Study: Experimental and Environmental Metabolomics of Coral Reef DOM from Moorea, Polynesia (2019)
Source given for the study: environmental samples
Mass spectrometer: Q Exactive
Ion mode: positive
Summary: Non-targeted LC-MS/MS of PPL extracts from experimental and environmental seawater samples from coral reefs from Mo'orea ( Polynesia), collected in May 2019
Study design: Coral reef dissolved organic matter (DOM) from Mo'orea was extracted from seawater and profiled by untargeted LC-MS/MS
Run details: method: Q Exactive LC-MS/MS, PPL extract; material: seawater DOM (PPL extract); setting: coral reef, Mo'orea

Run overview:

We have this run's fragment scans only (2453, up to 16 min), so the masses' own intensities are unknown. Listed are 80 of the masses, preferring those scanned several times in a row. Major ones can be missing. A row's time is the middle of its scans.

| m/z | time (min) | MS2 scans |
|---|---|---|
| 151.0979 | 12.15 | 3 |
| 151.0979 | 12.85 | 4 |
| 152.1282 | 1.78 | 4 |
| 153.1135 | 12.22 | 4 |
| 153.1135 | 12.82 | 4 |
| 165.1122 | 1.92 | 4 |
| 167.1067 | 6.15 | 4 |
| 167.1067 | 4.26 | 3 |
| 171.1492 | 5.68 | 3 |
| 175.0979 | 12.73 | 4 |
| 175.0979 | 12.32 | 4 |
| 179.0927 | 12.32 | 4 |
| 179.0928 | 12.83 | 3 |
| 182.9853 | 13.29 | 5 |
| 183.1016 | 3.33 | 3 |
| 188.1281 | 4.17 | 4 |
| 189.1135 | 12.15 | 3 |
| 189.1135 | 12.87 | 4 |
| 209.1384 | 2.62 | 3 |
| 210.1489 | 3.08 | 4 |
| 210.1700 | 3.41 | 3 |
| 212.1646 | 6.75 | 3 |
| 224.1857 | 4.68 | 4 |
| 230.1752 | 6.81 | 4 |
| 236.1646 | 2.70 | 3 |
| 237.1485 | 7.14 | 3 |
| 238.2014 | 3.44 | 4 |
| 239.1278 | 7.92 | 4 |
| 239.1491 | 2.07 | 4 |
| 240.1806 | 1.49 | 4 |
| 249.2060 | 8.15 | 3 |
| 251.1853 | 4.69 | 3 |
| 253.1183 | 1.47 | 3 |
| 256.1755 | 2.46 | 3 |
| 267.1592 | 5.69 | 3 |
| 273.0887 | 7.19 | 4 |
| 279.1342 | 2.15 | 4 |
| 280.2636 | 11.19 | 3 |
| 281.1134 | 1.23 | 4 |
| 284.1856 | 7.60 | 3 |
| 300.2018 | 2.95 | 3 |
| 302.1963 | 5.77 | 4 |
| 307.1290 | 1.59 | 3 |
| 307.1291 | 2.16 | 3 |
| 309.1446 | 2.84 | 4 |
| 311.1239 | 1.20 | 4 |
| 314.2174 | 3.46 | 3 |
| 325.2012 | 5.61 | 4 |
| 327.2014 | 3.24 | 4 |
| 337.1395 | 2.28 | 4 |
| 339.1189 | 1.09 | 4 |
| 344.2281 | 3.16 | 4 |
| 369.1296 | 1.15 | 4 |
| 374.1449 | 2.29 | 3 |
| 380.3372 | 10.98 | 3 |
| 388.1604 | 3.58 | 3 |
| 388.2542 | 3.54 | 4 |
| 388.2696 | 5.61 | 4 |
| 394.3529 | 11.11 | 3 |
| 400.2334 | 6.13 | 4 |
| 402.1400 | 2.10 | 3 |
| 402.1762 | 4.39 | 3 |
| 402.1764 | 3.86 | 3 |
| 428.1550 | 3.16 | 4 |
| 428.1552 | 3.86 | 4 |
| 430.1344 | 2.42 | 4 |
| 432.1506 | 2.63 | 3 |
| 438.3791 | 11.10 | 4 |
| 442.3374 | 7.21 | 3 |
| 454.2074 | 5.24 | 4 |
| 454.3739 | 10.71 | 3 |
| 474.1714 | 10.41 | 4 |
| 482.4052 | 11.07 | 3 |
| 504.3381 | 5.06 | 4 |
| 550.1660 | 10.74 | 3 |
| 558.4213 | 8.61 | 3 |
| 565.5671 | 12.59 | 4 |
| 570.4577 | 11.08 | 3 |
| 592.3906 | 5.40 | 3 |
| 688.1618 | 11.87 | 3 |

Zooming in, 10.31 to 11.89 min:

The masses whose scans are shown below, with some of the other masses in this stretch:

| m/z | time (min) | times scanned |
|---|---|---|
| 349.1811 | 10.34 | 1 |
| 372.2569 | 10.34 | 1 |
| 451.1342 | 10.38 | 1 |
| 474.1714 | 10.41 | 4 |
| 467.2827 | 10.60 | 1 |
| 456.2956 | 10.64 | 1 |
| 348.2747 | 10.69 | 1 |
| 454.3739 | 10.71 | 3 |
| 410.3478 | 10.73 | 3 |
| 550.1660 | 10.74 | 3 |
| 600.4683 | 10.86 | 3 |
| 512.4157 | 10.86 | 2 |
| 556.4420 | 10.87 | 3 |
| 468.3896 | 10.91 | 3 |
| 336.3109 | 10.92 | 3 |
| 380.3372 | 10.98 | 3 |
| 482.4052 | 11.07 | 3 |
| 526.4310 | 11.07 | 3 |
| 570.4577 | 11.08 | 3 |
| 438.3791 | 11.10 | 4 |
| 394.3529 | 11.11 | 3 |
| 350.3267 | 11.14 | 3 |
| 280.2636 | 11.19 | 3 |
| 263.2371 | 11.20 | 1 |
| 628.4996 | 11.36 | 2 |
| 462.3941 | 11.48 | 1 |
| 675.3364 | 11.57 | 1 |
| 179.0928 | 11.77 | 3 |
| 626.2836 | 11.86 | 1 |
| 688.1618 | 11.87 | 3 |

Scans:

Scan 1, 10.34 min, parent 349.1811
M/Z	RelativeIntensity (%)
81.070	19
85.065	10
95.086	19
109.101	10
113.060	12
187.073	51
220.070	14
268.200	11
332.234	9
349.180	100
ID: Ion formula probably C18H30NaO3S+. (p = 0.66).
Peak formulas, by exact mass: 349.180 precursor; 187.073 C10H12NaO2+ (C8H18OS lost); 113.060 C6H9O2+; 109.101 C8H13+; 95.086 C7H11+; 85.065 C5H9O+; 81.070 C6H9+

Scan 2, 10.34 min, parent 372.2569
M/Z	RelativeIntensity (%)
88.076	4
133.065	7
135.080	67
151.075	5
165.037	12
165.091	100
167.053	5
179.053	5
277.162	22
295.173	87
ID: Ion formula probably C20H38NO3S+. (p = 0.55).
Peak formulas, by exact mass: 295.173 C17H27O2S+; 277.162 C17H25OS+; 179.053 C10H11OS+; 167.053 C9H11OS+; 165.091 C10H13O2+; 165.037 C9H9OS+; 151.075 C9H11O2+; 135.080 C9H11O+; 133.065 C9H9O+

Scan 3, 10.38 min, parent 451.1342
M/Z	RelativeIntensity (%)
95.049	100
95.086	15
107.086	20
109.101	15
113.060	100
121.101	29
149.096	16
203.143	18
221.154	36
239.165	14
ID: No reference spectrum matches. Tentative formulas, best first: C20H23N2O10+, score 0.27. Fragments with one fitting formula: 149.096 C10H13O+, 121.101 C9H13+, 113.060 C6H9O2+, 109.101 C8H13+, 107.086 C8H11+, 95.086 C7H11+, 95.049 C6H7O+.

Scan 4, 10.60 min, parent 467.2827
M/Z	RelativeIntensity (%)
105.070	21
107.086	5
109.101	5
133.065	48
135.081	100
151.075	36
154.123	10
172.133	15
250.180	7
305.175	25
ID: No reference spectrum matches. No formula scored well. Fragments with one fitting formula: 172.133 C9H18NO2+, 154.123 C9H16NO+, 151.075 C9H11O2+, 135.081 C9H11O+, 109.101 C8H13+, 107.086 C8H11+, 105.070 C8H9+.

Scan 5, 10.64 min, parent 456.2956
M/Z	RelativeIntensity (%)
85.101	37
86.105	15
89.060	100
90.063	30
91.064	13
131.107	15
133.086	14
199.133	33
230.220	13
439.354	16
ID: Ion formula probably C24H42NO7+. (p = 0.72).
Peak formulas, by exact mass: 199.133 C11H19O3+; 131.107 C7H15O2+; 85.101 C6H13+

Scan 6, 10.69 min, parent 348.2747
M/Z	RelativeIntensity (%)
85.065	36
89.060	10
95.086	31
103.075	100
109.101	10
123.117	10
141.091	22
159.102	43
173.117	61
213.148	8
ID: C18H38NO5+; most likely C18H34O5 as [M+NH4]+. No structure assigned. (p = 0.76).
Peak formulas, by exact mass: 173.117 C9H17O3+ (C9H21NO2 lost); 159.102 C8H15O3+ (C10H23NO2 lost); 141.091 C8H13O2+; 123.117 C9H15+; 109.101 C8H13+; 103.075 C5H11O2+; 95.086 C7H11+; 85.065 C5H9O+

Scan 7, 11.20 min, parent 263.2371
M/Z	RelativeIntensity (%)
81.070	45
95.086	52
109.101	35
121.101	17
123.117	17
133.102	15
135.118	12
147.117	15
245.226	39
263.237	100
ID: Ion formula C18H31O+; adduct and structure open. (p = 1.00). Class: Fatty Acyls.
Peak formulas, by exact mass: 263.237 precursor; 245.226 C18H29+ (H2O lost); 147.117 C11H15+ (C7H16O lost); 135.118 C10H15+ (C8H16O lost); 133.102 C10H13+ (C8H18O lost); 123.117 C9H15+ (C9H16O lost); 121.101 C9H13+ (C9H18O lost); 109.101 C8H13+ (C10H18O lost); 95.086 C7H11+ (C11H20O lost); 81.070 C6H9+ (C12H22O lost)

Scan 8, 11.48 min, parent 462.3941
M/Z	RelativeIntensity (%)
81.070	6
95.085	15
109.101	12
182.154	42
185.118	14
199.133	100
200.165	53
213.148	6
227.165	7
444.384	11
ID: A weak lead: Cer 29:4;O2, C29H51NO3, [M+H]+. (p = 0.52).
Peak formulas, by exact mass: 444.384 C29H50NO2+ (H2O lost); 213.148 C12H21O3+; 200.165 C11H22NO2+; 199.133 C11H19O3+; 185.118 C10H17O3+; 182.154 C11H20NO+; 109.101 C8H13+; 95.085 C7H11+; 81.070 C6H9+

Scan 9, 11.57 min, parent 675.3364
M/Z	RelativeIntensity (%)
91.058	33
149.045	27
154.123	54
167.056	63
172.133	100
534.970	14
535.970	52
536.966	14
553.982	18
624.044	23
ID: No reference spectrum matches. No formula scored well. Fragments with one fitting formula: 172.133 C9H18NO2+, 154.123 C9H16NO+.

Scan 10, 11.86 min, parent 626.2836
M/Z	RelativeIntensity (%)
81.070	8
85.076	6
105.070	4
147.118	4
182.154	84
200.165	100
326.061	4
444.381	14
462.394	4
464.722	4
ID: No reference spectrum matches. No formula scored well. Fragments with one fitting formula: 85.076 C4H9N2+, 81.070 C6H9+.

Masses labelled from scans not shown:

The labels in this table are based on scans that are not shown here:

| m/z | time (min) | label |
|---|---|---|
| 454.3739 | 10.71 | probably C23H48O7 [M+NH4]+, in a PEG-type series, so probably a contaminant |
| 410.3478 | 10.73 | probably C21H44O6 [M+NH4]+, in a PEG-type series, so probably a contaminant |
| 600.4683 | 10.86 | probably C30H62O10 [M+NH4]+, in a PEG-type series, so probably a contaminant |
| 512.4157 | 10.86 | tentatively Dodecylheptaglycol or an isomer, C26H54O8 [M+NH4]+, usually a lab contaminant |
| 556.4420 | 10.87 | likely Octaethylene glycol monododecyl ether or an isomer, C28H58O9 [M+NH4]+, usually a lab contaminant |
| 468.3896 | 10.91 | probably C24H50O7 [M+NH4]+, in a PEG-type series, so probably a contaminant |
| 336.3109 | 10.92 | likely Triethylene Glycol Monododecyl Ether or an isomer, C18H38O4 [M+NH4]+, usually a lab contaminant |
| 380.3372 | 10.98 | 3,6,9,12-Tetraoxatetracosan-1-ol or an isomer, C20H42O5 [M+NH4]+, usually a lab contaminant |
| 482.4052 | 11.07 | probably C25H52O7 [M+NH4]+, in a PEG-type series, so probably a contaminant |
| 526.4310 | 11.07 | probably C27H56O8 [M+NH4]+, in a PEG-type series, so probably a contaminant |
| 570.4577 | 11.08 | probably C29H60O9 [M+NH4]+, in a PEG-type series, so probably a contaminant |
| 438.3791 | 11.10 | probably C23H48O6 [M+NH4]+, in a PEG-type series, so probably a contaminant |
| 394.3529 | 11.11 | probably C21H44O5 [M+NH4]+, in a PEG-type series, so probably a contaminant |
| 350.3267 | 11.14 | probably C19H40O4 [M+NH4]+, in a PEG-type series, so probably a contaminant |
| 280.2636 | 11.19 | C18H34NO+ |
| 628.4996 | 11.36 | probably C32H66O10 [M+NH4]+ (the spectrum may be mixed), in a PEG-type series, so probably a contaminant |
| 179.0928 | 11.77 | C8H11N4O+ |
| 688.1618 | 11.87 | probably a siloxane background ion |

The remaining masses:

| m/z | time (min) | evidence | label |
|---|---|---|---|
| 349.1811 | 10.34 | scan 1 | tentatively C18H30NaO3S+ |
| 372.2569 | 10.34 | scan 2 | tentatively C20H38NO3S+ |
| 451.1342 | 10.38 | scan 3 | unassigned |
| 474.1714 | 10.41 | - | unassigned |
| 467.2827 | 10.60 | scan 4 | unassigned |
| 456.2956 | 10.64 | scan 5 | tentatively C24H42NO7+ |
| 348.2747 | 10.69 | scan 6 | probably C18H34O5 [M+NH4]+ |
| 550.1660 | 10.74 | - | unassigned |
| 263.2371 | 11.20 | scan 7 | C18H31O+ |
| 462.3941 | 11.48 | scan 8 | tentatively Cer 29:4;O2, C29H51NO3 [M+H]+ |
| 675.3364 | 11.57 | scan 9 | unassigned |
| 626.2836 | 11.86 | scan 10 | unassigned |